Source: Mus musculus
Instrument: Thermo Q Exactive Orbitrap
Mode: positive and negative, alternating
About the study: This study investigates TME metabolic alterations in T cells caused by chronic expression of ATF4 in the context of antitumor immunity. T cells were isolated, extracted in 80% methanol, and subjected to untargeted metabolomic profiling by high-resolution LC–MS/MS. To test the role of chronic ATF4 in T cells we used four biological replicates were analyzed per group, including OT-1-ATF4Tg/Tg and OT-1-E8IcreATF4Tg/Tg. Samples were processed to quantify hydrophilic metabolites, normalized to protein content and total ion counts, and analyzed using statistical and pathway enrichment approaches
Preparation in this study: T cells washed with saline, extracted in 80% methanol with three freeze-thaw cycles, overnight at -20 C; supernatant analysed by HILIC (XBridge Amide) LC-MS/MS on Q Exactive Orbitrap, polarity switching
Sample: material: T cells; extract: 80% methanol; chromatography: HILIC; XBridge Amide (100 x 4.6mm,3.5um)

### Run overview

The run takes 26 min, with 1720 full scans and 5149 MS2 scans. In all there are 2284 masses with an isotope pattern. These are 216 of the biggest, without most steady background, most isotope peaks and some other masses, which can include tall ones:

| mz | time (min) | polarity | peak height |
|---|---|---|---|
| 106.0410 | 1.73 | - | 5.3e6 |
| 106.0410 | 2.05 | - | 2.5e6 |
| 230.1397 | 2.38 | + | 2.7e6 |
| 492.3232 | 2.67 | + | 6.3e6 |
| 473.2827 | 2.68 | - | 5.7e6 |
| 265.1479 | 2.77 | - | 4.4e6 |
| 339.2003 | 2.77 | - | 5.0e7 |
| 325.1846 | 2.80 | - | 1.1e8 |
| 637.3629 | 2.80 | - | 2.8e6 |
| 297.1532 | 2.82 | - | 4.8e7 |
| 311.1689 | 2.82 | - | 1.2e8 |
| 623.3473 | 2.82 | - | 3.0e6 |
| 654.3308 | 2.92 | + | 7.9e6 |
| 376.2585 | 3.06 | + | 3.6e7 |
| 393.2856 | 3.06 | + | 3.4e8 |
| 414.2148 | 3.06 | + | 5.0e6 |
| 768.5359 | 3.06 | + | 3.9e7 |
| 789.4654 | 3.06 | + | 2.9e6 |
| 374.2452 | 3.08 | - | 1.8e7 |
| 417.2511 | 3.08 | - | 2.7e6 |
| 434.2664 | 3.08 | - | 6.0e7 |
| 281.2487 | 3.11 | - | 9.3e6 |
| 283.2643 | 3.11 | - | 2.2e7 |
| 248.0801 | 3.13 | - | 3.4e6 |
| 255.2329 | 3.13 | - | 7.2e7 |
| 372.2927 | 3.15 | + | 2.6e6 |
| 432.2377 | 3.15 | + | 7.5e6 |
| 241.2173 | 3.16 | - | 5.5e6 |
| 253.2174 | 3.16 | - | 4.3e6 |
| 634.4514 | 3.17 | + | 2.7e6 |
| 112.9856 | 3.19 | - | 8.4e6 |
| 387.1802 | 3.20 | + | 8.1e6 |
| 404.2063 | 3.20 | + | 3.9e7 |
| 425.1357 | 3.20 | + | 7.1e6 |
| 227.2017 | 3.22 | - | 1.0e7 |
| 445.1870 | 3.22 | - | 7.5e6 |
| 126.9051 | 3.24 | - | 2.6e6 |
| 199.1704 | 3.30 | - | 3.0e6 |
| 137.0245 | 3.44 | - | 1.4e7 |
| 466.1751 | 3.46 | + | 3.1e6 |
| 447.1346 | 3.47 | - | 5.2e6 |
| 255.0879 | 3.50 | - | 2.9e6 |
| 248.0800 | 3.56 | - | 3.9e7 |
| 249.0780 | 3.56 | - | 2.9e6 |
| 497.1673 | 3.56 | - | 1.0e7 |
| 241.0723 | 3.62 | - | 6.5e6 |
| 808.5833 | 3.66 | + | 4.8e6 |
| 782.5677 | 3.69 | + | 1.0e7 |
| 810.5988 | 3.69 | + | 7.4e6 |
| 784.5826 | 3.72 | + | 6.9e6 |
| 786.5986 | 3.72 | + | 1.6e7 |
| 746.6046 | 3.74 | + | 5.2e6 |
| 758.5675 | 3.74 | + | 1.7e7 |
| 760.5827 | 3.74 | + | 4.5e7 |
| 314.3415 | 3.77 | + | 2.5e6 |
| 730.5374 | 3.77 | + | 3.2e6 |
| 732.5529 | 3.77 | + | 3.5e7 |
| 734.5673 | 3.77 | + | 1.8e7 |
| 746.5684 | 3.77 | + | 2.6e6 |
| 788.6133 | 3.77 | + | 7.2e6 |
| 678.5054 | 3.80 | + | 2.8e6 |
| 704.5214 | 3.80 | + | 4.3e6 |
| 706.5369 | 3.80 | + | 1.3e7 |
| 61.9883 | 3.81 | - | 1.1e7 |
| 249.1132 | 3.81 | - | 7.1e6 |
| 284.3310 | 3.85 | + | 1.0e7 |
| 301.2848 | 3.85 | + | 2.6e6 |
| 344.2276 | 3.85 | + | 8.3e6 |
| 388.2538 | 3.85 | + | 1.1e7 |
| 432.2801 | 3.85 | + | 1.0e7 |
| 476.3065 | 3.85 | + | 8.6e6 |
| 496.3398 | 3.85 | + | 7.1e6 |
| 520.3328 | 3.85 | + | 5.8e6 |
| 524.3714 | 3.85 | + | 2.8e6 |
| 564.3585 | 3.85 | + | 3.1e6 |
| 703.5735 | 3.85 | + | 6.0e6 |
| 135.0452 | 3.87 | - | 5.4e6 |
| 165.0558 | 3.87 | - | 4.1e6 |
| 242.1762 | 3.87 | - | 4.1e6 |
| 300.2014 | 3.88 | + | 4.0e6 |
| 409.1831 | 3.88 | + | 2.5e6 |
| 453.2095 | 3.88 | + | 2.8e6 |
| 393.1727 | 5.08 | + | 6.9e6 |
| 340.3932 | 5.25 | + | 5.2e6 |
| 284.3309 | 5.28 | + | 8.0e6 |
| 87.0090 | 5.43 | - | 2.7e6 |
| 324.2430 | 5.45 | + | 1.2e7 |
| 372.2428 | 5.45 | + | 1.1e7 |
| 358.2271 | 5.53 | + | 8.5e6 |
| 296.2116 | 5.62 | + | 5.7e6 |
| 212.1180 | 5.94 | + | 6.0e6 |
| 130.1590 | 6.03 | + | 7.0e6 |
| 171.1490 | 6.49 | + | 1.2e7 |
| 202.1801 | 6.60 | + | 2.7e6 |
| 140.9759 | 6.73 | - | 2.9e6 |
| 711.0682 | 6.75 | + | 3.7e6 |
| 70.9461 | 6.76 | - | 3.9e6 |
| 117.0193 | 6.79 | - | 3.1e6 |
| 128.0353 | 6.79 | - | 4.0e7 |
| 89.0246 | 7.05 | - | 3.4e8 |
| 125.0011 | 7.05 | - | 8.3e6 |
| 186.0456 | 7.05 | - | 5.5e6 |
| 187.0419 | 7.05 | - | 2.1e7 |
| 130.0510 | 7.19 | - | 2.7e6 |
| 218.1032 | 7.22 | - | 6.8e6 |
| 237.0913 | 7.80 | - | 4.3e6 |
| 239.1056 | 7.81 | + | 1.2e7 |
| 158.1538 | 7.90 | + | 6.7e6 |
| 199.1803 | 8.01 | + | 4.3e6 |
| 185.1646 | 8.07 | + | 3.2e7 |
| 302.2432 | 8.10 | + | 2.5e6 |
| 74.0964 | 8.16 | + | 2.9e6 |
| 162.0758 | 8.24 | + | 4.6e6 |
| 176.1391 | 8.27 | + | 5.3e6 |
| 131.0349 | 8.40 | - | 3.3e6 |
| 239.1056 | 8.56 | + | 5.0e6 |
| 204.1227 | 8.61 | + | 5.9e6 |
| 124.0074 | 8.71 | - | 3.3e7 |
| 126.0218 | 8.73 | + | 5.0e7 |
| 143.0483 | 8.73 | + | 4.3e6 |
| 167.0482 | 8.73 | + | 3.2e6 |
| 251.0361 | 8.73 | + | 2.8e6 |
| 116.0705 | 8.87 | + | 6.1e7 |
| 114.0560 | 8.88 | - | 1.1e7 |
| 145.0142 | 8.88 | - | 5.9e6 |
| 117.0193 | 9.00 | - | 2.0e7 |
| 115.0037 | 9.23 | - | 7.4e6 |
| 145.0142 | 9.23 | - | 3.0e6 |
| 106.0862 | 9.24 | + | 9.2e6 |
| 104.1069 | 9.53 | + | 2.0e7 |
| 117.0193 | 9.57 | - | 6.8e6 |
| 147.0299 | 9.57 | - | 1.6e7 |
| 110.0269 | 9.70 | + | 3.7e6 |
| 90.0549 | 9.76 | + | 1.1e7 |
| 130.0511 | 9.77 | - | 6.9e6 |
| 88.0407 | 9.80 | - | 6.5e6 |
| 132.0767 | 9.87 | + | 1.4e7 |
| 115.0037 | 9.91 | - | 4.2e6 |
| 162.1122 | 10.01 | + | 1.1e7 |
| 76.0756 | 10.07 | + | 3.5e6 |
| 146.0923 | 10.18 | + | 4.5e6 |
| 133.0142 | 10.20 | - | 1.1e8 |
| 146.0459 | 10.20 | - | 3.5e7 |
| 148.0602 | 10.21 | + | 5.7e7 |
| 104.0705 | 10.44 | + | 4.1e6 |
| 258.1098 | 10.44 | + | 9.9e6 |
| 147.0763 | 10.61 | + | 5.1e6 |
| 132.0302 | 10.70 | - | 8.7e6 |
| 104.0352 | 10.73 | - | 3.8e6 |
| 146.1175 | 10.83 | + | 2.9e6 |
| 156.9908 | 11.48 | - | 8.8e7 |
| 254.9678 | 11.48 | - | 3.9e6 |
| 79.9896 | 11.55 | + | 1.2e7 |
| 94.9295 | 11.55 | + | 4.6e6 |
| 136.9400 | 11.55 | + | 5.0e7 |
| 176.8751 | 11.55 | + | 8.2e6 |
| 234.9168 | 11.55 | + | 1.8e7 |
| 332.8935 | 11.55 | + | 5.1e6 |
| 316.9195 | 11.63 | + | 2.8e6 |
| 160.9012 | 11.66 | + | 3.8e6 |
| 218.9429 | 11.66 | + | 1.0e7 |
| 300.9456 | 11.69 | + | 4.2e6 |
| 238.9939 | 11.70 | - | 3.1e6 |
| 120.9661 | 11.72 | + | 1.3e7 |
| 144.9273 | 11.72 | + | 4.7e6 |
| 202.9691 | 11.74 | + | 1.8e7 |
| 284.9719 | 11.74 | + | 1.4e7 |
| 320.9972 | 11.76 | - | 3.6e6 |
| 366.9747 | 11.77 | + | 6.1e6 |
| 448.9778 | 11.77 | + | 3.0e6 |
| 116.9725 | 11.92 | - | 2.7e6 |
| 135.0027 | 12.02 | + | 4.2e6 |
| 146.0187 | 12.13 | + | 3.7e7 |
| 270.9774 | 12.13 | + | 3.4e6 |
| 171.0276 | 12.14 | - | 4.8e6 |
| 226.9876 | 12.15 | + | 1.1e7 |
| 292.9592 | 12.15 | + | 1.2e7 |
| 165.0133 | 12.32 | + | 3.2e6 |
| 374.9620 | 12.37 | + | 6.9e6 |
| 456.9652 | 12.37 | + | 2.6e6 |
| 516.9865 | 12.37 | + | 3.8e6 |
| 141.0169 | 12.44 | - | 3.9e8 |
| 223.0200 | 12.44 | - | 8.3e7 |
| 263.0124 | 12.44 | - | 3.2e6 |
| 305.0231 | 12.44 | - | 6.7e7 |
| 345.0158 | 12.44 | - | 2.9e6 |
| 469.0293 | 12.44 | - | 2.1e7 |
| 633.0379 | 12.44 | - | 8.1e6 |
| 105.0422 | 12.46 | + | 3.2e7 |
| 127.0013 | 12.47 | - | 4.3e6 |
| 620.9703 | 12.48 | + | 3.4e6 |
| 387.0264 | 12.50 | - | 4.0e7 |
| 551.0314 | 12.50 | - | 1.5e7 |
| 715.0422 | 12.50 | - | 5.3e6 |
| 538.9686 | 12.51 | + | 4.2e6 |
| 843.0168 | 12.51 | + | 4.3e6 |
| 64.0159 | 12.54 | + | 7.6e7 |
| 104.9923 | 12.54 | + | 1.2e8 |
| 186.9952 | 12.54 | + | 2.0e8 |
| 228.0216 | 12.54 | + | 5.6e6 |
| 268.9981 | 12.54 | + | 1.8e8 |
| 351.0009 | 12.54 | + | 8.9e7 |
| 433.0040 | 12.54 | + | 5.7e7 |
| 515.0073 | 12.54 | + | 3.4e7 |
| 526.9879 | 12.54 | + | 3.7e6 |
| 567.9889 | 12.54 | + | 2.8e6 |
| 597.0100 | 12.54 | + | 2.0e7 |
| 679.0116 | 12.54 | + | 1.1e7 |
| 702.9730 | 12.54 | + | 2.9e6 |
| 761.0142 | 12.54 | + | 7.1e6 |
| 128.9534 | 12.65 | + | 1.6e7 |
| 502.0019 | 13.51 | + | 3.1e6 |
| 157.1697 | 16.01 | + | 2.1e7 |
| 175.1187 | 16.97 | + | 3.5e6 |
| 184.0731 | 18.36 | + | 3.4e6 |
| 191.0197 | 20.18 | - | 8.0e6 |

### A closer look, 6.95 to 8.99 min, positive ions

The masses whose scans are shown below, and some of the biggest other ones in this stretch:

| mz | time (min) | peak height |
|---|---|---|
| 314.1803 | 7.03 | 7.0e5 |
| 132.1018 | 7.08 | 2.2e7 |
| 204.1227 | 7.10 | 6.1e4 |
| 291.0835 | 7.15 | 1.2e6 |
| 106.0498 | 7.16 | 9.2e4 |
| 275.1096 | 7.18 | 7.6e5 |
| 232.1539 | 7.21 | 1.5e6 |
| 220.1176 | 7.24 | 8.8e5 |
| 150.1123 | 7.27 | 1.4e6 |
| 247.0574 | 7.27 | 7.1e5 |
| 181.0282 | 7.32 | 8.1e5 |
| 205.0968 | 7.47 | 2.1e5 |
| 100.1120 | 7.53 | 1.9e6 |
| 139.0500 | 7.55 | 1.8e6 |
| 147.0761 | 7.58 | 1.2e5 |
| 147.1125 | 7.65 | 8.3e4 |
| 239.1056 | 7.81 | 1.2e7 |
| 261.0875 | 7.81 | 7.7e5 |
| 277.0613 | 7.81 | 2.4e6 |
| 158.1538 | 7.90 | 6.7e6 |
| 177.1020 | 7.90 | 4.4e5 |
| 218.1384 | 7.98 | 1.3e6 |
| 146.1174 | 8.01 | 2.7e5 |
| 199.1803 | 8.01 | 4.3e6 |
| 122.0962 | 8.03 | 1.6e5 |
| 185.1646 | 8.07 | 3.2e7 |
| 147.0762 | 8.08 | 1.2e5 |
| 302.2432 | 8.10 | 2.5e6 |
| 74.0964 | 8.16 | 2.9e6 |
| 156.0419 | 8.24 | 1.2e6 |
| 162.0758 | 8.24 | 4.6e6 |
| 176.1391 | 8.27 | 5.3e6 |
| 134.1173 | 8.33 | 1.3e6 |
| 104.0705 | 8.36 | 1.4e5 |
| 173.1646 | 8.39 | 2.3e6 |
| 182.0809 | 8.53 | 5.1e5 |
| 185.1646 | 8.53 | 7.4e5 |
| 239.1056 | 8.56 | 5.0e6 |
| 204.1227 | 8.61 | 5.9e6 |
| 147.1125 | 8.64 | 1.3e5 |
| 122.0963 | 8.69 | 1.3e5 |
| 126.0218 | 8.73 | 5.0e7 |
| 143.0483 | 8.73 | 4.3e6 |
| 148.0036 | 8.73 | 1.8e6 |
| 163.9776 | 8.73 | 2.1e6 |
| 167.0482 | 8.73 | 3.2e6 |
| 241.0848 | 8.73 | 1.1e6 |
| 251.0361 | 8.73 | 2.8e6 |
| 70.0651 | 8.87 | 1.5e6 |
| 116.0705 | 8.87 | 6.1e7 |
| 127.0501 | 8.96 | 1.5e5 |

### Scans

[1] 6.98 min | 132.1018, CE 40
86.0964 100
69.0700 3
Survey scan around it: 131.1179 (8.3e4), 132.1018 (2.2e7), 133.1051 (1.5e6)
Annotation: C6H14NO2+; most likely C6H13NO2 as [M+H]+. No structure assigned.
Assigned peaks: 86.0964: C5H12N+ (loss of CH2O2)
Ranked candidates for C6H13NO2 [M+H]+: Leucine, CC(C)CC(N)C(=O)O (0.36); Isoleucine, CCC(C)C(N)C(=O)O (0.08); 3-aminopentan-3-yl formate, CCC(N)(CC)OC=O (0.03); none of these (0.53)

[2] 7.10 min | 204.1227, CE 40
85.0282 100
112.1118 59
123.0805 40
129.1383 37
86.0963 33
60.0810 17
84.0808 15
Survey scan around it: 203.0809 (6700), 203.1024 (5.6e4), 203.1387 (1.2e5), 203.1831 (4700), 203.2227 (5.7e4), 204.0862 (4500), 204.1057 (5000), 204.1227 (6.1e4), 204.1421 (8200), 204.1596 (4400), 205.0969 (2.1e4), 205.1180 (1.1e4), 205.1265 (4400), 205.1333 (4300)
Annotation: The ion is C9H18NO4+.
Assigned peaks: 123.0805: C8H11O+; 112.1118: C7H14N+ (loss of C2H4O4); 86.0963: C5H12N+ (loss of C4H6O4); 85.0282: C4H5O2+ (loss of C5H13NO2); 84.0808: C5H10N+ (loss of C4H8O4); 60.0810: C3H10N+ (loss of C6H8O4)

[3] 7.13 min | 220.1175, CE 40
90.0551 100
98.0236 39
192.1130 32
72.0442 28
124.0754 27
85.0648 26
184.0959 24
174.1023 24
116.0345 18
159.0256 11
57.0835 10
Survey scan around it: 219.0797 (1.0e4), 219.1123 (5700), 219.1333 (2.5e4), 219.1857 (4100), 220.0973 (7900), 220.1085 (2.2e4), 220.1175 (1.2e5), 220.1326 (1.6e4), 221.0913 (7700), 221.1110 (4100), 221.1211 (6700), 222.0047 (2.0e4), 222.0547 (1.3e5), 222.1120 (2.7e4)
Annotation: C9H18NO5+; most likely C9H17NO5 as [M+H]+. No structure assigned.
Assigned peaks: 184.0959: C9H14NO3+ (loss of 2 H2O); 124.0754: C7H10NO+; 116.0345: C4H6NO3+ (loss of C5H12O2); 98.0236: C4H4NO2+; 90.0551: C3H8NO2+ (loss of C6H10O3); 85.0648: C5H9O+ (loss of C4H9NO4); 72.0442: C3H6NO+ (loss of C6H12O4)
Ranked candidates for C9H17NO5 [M+H]+: pantothenic acid, CC(C)(CO)C(O)C(=O)NCCC(=O)O (0.37); none of these (0.63)

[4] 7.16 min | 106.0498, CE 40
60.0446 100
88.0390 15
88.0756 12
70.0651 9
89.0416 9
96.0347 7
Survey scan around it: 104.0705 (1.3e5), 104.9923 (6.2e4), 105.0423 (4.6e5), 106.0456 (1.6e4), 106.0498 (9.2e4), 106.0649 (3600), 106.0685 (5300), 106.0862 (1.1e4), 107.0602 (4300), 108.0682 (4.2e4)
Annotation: C3H8NO3+; most likely C3H7NO3 as [M+H]+. No structure assigned.
Assigned peaks: 88.0390: C3H6NO2+ (loss of H2O); 60.0446: C2H6NO+ (loss of CH2O2)
Ranked candidates for C3H7NO3 [M+H]+: SERINE, NC(CO)C(=O)O (0.45); none of these (0.55)

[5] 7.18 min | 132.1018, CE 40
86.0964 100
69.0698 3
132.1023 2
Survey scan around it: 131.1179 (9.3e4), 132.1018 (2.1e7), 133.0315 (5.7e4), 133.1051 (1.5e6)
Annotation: C6H14NO2+; most likely C6H13NO2 as [M+H]+. No structure assigned. Likely class: Carboxylic acids and derivatives.
Assigned peaks: 132.1023: C6H14NO2+ precursor; 86.0964: C5H12N+ (loss of CH2O2)
Ranked candidates for C6H13NO2 [M+H]+: Leucine, CC(C)CC(N)C(=O)O (0.28); Isoleucine, CCC(C)C(N)C(=O)O (0.08); none of these (0.64)

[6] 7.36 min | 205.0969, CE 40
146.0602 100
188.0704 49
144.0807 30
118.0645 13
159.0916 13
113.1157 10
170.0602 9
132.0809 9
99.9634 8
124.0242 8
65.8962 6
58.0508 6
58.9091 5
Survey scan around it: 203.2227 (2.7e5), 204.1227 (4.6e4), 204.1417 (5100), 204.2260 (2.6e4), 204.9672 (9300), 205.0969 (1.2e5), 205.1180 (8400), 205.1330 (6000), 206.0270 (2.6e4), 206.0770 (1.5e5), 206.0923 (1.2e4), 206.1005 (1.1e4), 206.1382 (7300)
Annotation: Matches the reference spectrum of Tryptophan. Formula C11H12N2O2, ion [M+H]+, structure NC(Cc1c[nH]c2ccccc12)C(=O)O. The isomer O=C(O)CNCc1c[nH]c2ccccc12 fits about as well.
Assigned peaks: 188.0704: C11H10NO2+ (loss of NH3); 170.0602: C11H8NO+ (loss of H2O + NH3); 159.0916: C10H11N2+ (loss of CH2O2); 146.0602: C9H8NO+ (loss of C2H5NO); 144.0807: C10H10N+ (loss of CH3NO2); 132.0809: C9H10N+ (loss of C2H3NO2); 118.0645: C8H8N+ (loss of C3H5NO2)

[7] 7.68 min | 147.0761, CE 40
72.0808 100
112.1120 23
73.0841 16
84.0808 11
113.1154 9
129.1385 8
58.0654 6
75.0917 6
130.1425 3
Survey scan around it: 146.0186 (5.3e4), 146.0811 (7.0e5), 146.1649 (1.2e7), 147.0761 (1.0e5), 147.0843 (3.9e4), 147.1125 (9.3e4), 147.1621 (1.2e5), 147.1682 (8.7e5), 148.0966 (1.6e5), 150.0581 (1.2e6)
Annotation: The ion is C5H11N2O3+. Likely class: Carboxylic acids and derivatives.
Assigned peaks: 75.0917: C3H11N2+ (loss of C2O3); 72.0808: C4H10N+ (loss of CHNO3); 58.0654: C3H8N+ (loss of C2H3NO3)

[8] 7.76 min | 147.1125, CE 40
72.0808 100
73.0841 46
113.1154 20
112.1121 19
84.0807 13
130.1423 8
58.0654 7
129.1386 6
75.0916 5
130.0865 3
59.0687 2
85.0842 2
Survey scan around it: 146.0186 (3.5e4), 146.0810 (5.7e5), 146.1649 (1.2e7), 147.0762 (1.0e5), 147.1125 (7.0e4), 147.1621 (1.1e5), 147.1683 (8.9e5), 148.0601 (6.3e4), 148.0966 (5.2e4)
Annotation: The ion is C6H15N2O2+.
Assigned peaks: 84.0807: C5H10N+ (loss of CH5NO2); 75.0916: C3H11N2+ (loss of C3H4O2); 72.0808: C4H10N+ (loss of C2H5NO2); 58.0654: C3H8N+ (loss of C3H7NO2)

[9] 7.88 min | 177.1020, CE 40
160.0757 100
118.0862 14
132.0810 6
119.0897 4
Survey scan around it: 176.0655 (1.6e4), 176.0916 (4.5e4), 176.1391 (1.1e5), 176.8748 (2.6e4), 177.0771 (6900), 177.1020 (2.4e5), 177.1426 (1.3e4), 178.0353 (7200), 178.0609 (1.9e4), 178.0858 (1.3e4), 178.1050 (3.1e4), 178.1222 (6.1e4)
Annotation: C10H13N2O+; most likely C10H12N2O as [M+H]+. No structure assigned.
Assigned peaks: 160.0757: C10H10NO+ (loss of NH3); 132.0810: C9H10N+ (loss of CH3NO)
Ranked candidates for C10H12N2O [M+H]+: CC1(C)NC(=O)c2ccccc2N1 (0.42); 4-Hydroxytryptamine, NCCc1c[nH]c2cccc(O)c12 (0.06); none of these (0.52)

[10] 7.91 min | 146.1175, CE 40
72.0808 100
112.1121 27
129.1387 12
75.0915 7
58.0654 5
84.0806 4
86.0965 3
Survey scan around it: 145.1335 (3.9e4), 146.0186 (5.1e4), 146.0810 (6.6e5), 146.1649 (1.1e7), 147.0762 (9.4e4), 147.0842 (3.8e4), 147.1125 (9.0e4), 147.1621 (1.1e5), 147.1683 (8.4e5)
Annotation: The ion is C7H16NO2+.
Assigned peaks: 84.0806: C5H10N+ (loss of C2H6O2); 72.0808: C4H10N+ (loss of C3H6O2); 58.0654: C3H8N+ (loss of C4H8O2)

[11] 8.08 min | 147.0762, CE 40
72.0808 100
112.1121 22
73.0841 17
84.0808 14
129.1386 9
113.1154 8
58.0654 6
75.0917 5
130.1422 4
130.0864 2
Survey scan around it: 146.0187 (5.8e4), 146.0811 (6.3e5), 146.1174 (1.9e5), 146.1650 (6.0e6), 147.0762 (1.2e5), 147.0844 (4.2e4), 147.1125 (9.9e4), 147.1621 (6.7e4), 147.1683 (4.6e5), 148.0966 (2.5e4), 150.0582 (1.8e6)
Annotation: The ion is C5H11N2O3+.
Assigned peaks: 75.0917: C3H11N2+ (loss of C2O3); 72.0808: C4H10N+ (loss of CHNO3); 58.0654: C3H8N+ (loss of C2H3NO3)

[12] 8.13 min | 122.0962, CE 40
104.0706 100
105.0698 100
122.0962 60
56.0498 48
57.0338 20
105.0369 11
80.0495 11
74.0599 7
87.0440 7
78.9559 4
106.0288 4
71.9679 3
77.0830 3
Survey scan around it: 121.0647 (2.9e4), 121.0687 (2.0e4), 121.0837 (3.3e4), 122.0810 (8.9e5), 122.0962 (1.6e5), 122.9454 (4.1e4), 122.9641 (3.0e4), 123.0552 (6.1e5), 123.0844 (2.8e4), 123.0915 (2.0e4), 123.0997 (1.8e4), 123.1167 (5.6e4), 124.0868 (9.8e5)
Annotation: The ion is C8H12N+.
Assigned peaks: 122.0962: C8H12N+ precursor; 105.0698: C8H9+ (loss of NH3); 80.0495: C5H6N+ (loss of C3H6); 56.0498: C3H6N+ (loss of C5H6)
Ranked candidates for C8H11N [M+H]+: Phenethylamine, NCCc1ccccc1 (0.26); none of these (0.74)

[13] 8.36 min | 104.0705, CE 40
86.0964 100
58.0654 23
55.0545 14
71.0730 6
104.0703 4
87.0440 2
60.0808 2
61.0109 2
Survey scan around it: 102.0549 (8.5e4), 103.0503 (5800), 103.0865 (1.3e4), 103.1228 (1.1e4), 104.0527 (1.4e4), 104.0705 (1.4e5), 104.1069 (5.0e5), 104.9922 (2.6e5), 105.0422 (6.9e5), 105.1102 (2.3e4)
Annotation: C4H10NO2+; most likely C4H9NO2 as [M+H]+. No structure assigned. Much of the strong signal is not assigned to this ion. The spectrum may be mixed.

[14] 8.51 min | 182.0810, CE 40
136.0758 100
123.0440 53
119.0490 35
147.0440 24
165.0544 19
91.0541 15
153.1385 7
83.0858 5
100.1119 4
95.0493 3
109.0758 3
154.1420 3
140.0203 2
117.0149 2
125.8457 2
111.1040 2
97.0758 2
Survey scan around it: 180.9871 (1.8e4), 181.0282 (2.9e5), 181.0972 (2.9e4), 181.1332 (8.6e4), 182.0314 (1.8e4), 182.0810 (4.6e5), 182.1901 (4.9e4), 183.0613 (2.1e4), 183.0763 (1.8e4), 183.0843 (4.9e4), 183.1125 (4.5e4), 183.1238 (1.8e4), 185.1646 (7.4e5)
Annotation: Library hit: Tyrosine; C9H11NO3; [M+H]+; NC(Cc1ccc(O)cc1)C(=O)O.
Assigned peaks: 165.0544: C9H9O3+ (loss of NH3); 147.0440: C9H7O2+ (loss of H2O + NH3); 136.0758: C8H10NO+ (loss of CH2O2); 123.0440: C7H7O2+ (loss of C2H5NO); 119.0490: C8H7O+ (loss of CH5NO2); 95.0493: C6H7O+ (loss of C3H5NO2); 91.0541: C7H7+ (loss of C2H5NO3)

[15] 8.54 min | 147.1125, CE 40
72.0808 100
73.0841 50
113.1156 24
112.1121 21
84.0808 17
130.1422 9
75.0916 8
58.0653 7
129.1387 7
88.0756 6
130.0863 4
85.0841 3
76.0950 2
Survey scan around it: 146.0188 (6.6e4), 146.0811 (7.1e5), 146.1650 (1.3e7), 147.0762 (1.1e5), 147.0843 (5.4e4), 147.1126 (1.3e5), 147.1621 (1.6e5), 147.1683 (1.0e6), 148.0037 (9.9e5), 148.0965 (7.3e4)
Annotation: The ion is C6H15N2O2+.
Assigned peaks: 130.0863: C6H12NO2+ (loss of NH3); 88.0756: C4H10NO+ (loss of C2H5NO); 84.0808: C5H10N+ (loss of CH5NO2); 72.0808: C4H10N+ (loss of C2H5NO2); 58.0653: C3H8N+ (loss of C3H7NO2)

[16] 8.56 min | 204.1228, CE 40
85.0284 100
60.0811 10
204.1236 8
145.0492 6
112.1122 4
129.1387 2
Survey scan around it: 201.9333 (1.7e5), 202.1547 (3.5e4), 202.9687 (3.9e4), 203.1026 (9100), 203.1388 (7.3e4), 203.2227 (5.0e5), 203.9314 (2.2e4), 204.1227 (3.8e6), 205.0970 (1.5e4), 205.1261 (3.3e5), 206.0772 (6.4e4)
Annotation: The ion is C9H18NO4+.
Assigned peaks: 204.1236: C9H18NO4+ precursor; 145.0492: C6H9O4+ (loss of C3H9N); 112.1122: C7H14N+ (loss of C2H4O4); 85.0284: C4H5O2+ (loss of C5H13NO2); 60.0811: C3H10N+ (loss of C6H8O4)

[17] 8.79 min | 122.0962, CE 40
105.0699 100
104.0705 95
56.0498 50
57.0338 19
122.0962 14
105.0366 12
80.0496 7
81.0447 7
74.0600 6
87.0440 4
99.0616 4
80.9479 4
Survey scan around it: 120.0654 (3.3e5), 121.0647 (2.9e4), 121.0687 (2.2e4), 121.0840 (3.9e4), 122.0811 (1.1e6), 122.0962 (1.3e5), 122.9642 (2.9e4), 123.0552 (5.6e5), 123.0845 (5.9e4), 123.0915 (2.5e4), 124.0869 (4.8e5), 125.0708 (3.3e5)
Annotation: The ion is C8H12N+.
Assigned peaks: 122.0962: C8H12N+ precursor; 105.0699: C8H9+ (loss of NH3); 80.0496: C5H6N+ (loss of C3H6); 56.0498: C3H6N+ (loss of C5H6)
Ranked candidates for C8H11N [M+H]+: Phenethylamine, NCCc1ccccc1 (0.26); none of these (0.74)

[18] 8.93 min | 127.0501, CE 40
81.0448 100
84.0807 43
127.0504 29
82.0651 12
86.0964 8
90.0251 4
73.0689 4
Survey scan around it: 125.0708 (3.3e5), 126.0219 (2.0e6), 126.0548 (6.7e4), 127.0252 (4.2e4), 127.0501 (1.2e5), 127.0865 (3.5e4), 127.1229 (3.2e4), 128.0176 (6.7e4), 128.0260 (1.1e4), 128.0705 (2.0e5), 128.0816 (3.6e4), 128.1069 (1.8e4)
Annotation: C5H7N2O2+; most likely C5H6N2O2 as [M+H]+. No structure assigned.
Assigned peaks: 127.0504: C5H7N2O2+ precursor; 81.0448: C4H5N2+ (loss of CH2O2)
Ranked candidates for C5H6N2O2 [M+H]+: 4-imidazoleacetic acid, O=C(O)Cc1cnc[nH]1 (0.42); none of these (0.58)

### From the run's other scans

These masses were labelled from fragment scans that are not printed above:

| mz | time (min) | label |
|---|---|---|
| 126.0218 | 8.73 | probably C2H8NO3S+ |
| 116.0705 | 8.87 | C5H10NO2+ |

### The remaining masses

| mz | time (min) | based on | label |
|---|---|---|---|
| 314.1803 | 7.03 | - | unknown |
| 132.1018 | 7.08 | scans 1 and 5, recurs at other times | probably C6H13NO2 [M+H]+ (perhaps background, or a peak's tail) |
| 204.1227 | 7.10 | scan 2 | C9H18NO4+ |
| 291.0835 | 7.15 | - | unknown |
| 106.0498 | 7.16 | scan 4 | probably C3H7NO3 [M+H]+ |
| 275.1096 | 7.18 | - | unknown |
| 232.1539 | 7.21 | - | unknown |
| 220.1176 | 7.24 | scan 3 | probably C9H17NO5 [M+H]+ |
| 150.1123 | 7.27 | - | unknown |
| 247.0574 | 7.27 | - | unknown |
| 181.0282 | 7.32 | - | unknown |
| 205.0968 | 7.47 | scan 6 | putatively Tryptophan or an isomer, C11H12N2O2 [M+H]+ |
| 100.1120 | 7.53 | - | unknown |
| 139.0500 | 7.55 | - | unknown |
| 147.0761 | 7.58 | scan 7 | C5H11N2O3+ |
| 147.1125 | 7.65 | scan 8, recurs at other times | C6H15N2O2+ (perhaps background, or a peak's tail) |
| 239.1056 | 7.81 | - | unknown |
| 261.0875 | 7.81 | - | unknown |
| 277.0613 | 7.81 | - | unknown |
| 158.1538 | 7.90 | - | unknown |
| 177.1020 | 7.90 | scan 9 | probably C10H12N2O [M+H]+ |
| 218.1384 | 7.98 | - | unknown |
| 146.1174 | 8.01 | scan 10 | C7H16NO2+ |
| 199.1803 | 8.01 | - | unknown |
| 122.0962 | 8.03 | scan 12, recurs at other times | C8H12N+ (perhaps background, or a peak's tail) |
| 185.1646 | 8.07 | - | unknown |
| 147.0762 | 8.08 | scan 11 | C5H11N2O3+ |
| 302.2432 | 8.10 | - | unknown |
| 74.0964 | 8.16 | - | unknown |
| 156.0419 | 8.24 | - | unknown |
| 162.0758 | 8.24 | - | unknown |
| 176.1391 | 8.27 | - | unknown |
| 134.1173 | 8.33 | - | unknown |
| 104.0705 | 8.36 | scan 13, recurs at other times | probably C4H9NO2 [M+H]+ (the spectrum may be mixed) (perhaps background, or a peak's tail) |
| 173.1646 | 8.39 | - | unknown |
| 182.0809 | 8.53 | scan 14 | putatively Tyrosine, C9H11NO3 [M+H]+ |
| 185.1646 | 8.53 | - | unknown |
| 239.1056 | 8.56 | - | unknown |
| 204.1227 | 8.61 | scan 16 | C9H18NO4+ |
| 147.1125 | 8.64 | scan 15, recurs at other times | C6H15N2O2+ (perhaps background, or a peak's tail) |
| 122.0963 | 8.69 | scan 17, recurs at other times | C8H12N+ (perhaps background, or a peak's tail) |
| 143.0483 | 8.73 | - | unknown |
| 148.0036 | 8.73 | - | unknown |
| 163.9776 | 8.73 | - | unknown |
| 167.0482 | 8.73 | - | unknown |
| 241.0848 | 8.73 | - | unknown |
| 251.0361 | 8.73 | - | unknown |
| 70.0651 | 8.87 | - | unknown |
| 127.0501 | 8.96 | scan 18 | probably C5H6N2O2 [M+H]+ |